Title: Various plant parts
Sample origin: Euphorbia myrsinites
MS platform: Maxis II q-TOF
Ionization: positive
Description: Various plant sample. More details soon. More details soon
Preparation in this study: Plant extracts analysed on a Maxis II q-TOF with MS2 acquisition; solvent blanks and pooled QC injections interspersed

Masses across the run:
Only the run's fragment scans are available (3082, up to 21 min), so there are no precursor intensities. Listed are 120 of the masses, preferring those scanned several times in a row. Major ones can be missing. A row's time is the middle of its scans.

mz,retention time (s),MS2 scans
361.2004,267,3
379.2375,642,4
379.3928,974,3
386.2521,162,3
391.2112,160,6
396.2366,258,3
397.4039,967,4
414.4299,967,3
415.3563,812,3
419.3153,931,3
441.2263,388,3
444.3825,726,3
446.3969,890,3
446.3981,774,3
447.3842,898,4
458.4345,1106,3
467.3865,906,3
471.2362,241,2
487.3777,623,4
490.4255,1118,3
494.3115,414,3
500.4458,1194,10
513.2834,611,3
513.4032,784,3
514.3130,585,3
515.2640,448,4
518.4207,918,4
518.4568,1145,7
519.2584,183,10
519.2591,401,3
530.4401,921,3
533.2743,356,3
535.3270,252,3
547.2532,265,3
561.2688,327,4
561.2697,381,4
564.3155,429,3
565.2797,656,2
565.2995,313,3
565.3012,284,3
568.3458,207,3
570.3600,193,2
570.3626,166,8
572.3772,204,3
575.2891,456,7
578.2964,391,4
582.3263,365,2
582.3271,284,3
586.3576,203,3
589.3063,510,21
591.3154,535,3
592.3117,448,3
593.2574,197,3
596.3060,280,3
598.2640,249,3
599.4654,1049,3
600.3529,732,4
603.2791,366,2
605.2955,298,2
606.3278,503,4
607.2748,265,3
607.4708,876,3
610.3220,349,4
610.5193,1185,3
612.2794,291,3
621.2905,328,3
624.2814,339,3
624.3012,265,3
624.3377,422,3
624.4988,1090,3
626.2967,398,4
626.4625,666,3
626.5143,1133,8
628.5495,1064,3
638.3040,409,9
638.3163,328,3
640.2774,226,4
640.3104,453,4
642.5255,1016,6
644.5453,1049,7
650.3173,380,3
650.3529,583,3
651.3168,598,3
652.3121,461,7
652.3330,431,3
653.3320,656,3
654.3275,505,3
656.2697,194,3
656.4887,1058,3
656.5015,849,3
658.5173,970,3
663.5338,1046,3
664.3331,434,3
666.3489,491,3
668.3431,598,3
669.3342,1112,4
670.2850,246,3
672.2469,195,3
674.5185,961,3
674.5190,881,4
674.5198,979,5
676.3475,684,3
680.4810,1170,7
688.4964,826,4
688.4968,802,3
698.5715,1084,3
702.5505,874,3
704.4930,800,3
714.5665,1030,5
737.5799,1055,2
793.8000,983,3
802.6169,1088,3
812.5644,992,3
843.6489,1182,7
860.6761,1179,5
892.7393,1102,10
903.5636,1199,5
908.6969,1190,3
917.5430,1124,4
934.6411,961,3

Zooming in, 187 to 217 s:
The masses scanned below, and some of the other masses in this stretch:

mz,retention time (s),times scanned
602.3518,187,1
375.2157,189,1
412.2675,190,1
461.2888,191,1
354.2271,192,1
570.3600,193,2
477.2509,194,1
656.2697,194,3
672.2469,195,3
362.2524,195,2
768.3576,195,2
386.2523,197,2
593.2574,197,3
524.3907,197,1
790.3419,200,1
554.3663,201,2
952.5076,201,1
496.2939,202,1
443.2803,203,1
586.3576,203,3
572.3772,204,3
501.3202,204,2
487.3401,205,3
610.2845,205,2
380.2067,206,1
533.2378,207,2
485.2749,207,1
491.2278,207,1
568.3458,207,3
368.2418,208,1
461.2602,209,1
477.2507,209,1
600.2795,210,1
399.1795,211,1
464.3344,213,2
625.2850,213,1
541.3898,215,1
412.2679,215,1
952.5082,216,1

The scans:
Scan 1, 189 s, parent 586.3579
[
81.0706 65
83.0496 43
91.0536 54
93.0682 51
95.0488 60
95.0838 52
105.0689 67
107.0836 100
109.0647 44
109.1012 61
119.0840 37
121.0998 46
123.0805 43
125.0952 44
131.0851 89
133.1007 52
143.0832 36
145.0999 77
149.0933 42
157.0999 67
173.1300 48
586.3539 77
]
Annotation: C30H52NO10+; most likely C30H48O10 as [M+NH4]+. No structure assigned.
Peaks:
  83.0496: C5H7O+
  91.0536: C7H7+
  95.0488: C6H7O+
  105.0689: C8H9+
  109.0647: C7H9O+
  109.1012: C8H13+
  119.0840: C9H11+
  123.0805: C8H11O+
  125.0952: C8H13O+
  131.0851: C10H11+
  145.0999: C11H13+
  157.0999: C12H13+
  586.3539: C30H52NO10+ (precursor)

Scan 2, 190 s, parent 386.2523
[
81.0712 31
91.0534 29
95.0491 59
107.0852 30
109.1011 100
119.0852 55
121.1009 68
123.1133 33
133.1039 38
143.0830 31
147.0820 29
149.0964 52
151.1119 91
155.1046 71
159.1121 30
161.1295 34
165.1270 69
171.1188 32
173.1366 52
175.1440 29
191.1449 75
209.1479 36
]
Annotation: Best ion formula, uncertain: C20H36NO6+.

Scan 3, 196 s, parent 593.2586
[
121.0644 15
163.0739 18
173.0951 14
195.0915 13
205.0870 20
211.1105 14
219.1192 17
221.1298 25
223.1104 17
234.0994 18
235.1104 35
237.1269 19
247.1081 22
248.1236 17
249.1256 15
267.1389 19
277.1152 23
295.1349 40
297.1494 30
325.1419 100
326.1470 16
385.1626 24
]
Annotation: By mass alone: 121.0644 C8H9O+. No confident formula. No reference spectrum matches.

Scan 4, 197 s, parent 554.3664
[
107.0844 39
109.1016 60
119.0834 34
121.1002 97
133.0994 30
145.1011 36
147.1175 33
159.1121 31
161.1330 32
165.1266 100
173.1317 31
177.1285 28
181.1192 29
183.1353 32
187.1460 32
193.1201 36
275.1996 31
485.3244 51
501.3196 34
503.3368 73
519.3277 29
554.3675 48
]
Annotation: C30H52NO8+; most likely C30H48O8 as [M+NH4]+. No structure assigned.

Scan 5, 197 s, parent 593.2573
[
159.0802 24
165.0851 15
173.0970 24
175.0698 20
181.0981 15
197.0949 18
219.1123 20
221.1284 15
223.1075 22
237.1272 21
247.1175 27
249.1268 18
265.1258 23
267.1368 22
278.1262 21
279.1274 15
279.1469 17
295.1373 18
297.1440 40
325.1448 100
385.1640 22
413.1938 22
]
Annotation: Mass differences fit C6H12O6 to 413.1938. No confident formula. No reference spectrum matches.

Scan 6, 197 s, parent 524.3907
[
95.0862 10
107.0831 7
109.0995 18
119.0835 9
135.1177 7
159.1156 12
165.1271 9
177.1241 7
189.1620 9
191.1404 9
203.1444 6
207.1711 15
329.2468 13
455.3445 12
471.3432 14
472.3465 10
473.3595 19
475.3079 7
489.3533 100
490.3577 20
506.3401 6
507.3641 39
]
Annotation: C30H54NO6+; most likely C30H50O6 as [M+NH4]+. No structure assigned. This scan alone may not settle the call.
Peaks:
  159.1156: C12H15+
  165.1271: C11H17O+
  189.1620: C14H21+
  471.3432: C30H47O4+ (2 H2O + NH3 lost)
  489.3533: C30H49O5+ (H2O + NH3 lost)
  507.3641: C30H51O6+ (NH3 lost)

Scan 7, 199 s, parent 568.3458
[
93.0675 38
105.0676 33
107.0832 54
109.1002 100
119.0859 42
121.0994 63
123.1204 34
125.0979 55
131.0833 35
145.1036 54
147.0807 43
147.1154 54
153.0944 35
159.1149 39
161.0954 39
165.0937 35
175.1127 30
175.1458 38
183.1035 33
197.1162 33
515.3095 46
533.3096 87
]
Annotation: Best ion formula, uncertain: C30H50NO9+.

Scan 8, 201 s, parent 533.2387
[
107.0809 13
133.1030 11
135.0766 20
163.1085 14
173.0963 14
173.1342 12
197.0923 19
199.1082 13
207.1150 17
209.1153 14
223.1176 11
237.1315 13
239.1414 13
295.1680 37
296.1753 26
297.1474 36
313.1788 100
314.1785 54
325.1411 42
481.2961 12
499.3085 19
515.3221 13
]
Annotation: By mass alone: 107.0809 C3H11N2O2+. No confident formula. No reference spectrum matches.

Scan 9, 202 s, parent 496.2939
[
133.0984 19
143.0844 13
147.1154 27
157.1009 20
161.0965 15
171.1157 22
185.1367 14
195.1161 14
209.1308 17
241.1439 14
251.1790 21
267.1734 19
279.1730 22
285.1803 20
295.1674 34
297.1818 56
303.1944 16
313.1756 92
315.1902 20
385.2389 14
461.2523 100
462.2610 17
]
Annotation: By mass alone: 171.1157 C13H15+, 157.1009 C12H13+, 147.1154 C11H15+, 143.0844 C11H11+. No confident formula. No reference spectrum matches.

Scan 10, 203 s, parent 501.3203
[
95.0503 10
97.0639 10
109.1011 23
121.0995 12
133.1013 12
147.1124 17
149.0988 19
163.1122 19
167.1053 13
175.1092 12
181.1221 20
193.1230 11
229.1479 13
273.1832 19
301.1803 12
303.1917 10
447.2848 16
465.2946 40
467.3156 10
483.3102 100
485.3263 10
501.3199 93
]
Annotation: Best ion formula, uncertain: C30H45O6+.
Peaks:
  97.0639: C6H9O+
  109.1011: C8H13+
  167.1053: C10H15O2+
  181.1221: C11H17O2+
  273.1832: C18H25O2+
  447.2848: C30H39O3+ (3 H2O lost)
  483.3102: C30H43O5+ (H2O lost)
  501.3199: C30H45O6+ (precursor)

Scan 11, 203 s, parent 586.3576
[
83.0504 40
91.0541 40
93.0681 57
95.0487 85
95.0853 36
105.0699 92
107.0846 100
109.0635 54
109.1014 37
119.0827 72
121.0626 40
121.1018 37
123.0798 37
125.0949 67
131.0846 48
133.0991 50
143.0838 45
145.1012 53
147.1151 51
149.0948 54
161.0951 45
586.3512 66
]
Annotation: By mass alone: 145.1012 C11H13+, 131.0846 C10H11+, 109.1014 C8H13+, 107.0846 C8H11+, 105.0699 C8H9+, 95.0853 C7H11+, 91.0541 C7H7+. Possible markers: 91.0541 (benzyl or tropylium). No confident formula. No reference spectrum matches.

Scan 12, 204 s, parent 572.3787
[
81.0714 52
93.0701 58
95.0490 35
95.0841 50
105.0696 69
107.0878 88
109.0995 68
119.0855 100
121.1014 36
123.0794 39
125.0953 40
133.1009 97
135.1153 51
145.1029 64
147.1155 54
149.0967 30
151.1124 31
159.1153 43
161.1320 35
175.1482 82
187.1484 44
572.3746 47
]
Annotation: C30H54NO9+; most likely C30H50O9 as [M+NH4]+. No structure assigned.
Peaks:
  93.0701: C7H9+
  95.0490: C6H7O+
  105.0696: C8H9+
  119.0855: C9H11+
  123.0794: C8H11O+
  125.0953: C8H13O+
  135.1153: C10H15+
  147.1155: C11H15+
  159.1153: C12H15+
  175.1482: C13H19+
  572.3746: C30H54NO9+ (precursor)

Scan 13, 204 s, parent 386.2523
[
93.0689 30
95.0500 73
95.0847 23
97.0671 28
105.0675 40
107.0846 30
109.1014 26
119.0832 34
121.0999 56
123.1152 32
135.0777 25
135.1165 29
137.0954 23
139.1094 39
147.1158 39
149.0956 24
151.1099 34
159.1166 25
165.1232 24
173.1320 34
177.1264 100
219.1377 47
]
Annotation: Ion formula C20H36NO6+; adduct and structure open.
Peaks:
  93.0689: C7H9+
  95.0847: C7H11+
  107.0846: C8H11+
  109.1014: C8H13+
  135.1165: C10H15+
  137.0954: C9H13O+
  147.1158: C11H15+
  149.0956: C10H13O+
  159.1166: C12H15+
  173.1320: C13H17+
  177.1264: C12H17O+

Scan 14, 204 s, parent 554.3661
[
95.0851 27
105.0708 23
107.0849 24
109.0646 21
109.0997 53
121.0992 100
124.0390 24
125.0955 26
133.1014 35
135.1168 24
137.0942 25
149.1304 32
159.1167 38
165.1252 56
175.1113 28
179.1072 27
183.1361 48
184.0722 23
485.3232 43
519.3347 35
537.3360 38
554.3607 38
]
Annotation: Best ion formula, uncertain: C30H52NO8+. Another ion of the same compound would help confirm this.

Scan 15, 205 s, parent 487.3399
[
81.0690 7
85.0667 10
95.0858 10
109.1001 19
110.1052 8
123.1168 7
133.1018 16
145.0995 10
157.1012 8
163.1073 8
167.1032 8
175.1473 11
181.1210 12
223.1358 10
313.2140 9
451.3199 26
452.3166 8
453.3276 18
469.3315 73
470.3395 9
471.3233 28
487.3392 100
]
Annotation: Ion formula C30H47O5+; adduct and structure open.
Peaks:
  81.0690: C6H9+
  95.0858: C7H11+
  109.1001: C8H13+
  123.1168: C9H15+
  145.0995: C11H13+
  157.1012: C12H13+
  175.1473: C13H19+
  181.1210: C11H17O2+
  313.2140: C21H29O2+ (C9H18O3 lost)
  451.3199: C30H43O3+ (2 H2O lost)
  469.3315: C30H45O4+ (H2O lost)
  470.3395: C30H46O4+•
  487.3392: C30H47O5+ (precursor)

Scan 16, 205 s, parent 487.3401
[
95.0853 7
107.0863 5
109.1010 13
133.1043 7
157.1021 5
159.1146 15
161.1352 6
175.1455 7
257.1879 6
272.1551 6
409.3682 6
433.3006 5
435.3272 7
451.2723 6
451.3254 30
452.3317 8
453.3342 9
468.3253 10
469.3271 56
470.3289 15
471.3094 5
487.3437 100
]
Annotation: Mass differences fit H2O to 469.3271. By mass alone: 109.1010 C8H13+, 95.0853 C7H11+. No confident formula. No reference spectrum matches.

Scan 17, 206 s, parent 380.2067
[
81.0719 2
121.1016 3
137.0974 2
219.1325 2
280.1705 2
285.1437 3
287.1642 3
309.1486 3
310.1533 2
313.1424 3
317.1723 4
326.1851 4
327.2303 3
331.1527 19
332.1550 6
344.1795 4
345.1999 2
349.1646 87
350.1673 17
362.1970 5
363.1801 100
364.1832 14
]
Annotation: Mass differences fit NH3 to 363.1801, CH5N to 349.1646. Tentative formulas, best first: C20H30NO6+ 0.93. If C20H30NO6+: peaks explained: 363.1801 C20H27O6+, 349.1646 C19H25O6+, 331.1527 C19H23O5+. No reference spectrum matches.

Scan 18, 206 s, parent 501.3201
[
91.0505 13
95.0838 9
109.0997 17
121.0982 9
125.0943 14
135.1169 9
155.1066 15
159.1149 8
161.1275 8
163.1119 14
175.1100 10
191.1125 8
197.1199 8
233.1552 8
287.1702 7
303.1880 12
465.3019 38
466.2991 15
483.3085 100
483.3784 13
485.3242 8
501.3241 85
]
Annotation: Mass differences fit H2O to 483.3085. By mass alone: 163.1119 C11H15O+, 155.1066 C9H15O2+, 135.1169 C10H15+. No confident formula. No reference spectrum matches.

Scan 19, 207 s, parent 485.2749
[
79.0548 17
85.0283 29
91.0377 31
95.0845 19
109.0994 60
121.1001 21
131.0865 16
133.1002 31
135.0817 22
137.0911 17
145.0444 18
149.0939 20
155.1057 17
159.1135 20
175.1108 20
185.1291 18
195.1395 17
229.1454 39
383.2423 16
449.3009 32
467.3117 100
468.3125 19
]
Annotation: By mass alone: 95.0845 C7H11+, 91.0377 C3H7O3+, 85.0283 C4H5O2+, 79.0548 C6H7+. No confident formula. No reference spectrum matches.

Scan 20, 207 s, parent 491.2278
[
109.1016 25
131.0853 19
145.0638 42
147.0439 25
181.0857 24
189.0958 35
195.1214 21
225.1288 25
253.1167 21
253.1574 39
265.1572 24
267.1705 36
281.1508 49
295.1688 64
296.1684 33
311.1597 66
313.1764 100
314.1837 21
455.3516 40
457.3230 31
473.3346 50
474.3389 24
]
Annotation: By mass alone: 131.0853 C10H11+, 109.1016 C8H13+. No confident formula. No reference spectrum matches.

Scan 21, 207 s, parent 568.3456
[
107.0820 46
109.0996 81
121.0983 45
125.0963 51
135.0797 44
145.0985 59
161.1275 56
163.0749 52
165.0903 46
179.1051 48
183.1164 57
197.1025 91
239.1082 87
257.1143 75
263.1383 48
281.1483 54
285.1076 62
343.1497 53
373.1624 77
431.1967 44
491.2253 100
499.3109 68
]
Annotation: Best ion formula, uncertain: C30H50NO9+. This scan alone may not settle the call.

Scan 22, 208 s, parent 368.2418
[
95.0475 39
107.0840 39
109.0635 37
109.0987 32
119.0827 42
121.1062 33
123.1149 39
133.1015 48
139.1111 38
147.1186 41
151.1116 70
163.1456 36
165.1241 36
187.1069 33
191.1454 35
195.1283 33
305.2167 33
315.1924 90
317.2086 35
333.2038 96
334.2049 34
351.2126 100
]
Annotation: Ion formula C20H34NO5+; adduct and structure open.

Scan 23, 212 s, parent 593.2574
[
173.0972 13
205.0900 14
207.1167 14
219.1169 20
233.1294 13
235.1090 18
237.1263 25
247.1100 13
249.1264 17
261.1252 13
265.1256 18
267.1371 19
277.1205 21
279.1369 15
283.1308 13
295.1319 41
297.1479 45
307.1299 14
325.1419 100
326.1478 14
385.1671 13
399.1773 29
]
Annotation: Best ion formula, uncertain: C30H41O12+.
Peaks:
  207.1167: C16H15+
  219.1169: C17H15+
  237.1263: C17H17O+
  247.1100: C18H15O+
  249.1264: C18H17O+
  261.1252: C19H17O+
  265.1256: C11H21O7+
  267.1371: C18H19O2+
  277.1205: C19H17O2+
  279.1369: C19H19O2+
  283.1308: C18H19O3+
  295.1319: C19H19O3+
  297.1479: C19H21O3+
  307.1299: C20H19O3+
  325.1419: C20H21O4+
  385.1671: C15H29O11+
  399.1773: C23H27O6+ (C7H14O6 lost)
Ranked candidates for C30H40O12 [M+H]+:
  CCCC(=O)OC1C=CC2(C)C(OC(C)=O)CC(OC(C)=O)C(C)=CC3OC(=O)C4(C)OC34C(OC(C)=O)C2C1(C)O, p=0.04
  excavatolide B, CCCC(=O)OC1CC(C)=CC2OC(=O)C3(C)OC23C2(OC(C)=O)C3C(C)C(O)CC(OC(C)=O)C3(C)C12OC(C)=O, p=0.04
  briaranolide D, CCCC(=O)OC1C(C)=CC2OC(=O)C3(C)OC23C(OC(C)=O)C2C(C)=CCC(OC(C)=O)C2(C)C(OC(C)=O)C1O, p=0.04
  other, p=0.88

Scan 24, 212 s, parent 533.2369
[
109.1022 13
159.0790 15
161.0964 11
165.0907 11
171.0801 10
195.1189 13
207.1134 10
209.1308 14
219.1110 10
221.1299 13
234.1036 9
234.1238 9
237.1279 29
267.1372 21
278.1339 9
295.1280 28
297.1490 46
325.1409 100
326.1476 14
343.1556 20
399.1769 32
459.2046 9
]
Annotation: Mass differences fit C12H20O10 to 209.1308. No confident formula. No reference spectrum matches.

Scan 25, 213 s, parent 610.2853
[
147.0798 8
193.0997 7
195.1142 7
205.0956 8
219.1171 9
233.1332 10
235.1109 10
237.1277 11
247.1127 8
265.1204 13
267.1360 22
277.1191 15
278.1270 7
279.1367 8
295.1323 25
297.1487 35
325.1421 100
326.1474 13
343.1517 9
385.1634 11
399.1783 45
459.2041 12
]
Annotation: C30H44NO12+; most likely C30H40O12 as [M+NH4]+. No structure assigned.
Peaks:
  147.0798: C10H11O+
  193.0997: C15H13+
  219.1171: C17H15+
  235.1109: C17H15O+
  265.1204: C18H17O2+
  267.1360: C18H19O2+
  279.1367: C19H19O2+
  295.1323: C19H19O3+
  297.1487: C19H21O3+
  325.1421: C20H21O4+
  343.1517: C20H23O5+
  385.1634: C22H25O6+
  399.1783: C23H27O6+
  459.2041: C28H29NO5+•
Ranked candidates for C30H40O12 [M+NH4]+:
  briaranolide D, CCCC(=O)OC1C(C)=CC2OC(=O)C3(C)OC23C(OC(C)=O)C2C(C)=CCC(OC(C)=O)C2(C)C(OC(C)=O)C1O, p=0.04
  CCCC(=O)OC1CC(C)=CC2OC(=O)C3(C)OC23C(OC(C)=O)C2C(C)C(=O)CC(OC(C)=O)C2(C)C1OC(C)=O, p=0.04
  excavatolide B, CCCC(=O)OC1CC(C)=CC2OC(=O)C3(C)OC23C2(OC(C)=O)C3C(C)C(O)CC(OC(C)=O)C3(C)C12OC(C)=O, p=0.03
  CCCC(=O)OC1C=CC2(C)C(OC(C)=O)CC(OC(C)=O)C(C)=CC3OC(=O)C4(C)OC34C(OC(C)=O)C2C1(C)O, p=0.03
  other, p=0.86

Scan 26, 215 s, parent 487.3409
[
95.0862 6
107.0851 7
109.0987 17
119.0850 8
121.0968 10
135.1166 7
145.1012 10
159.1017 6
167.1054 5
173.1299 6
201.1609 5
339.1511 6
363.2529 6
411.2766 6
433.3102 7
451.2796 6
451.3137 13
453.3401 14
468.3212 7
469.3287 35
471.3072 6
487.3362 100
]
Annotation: Ion formula C30H47O5+; adduct and structure open.

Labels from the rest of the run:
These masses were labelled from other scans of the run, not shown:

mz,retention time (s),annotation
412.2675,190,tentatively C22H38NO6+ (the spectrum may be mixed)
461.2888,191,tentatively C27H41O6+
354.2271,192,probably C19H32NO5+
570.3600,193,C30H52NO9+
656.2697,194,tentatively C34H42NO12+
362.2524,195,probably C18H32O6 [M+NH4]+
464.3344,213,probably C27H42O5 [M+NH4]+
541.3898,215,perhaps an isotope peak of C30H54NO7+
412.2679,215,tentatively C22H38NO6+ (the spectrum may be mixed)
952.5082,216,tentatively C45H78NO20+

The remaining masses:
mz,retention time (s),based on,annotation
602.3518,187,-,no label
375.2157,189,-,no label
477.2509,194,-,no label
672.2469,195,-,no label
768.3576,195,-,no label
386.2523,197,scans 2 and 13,tentatively C20H36NO6+
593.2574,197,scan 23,tentatively C30H41O12+
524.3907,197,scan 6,probably C30H50O6 [M+NH4]+
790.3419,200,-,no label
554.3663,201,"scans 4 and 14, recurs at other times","probably C30H48O8 [M+NH4]+ (perhaps background, or a peak's tail)"
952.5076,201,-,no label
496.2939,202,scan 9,no label
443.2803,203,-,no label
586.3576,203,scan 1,probably C30H48O10 [M+NH4]+
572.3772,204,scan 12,probably C30H50O9 [M+NH4]+
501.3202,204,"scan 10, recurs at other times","tentatively C30H45O6+ (perhaps background, or a peak's tail)"
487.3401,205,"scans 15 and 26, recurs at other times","C30H47O5+ (perhaps background, or a peak's tail)"
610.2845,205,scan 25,probably C30H40O12 [M+NH4]+
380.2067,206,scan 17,no label
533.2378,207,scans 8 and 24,no label
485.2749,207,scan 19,no label
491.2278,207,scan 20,no label
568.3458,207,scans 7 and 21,tentatively C30H50NO9+
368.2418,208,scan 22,probably C20H34NO5+
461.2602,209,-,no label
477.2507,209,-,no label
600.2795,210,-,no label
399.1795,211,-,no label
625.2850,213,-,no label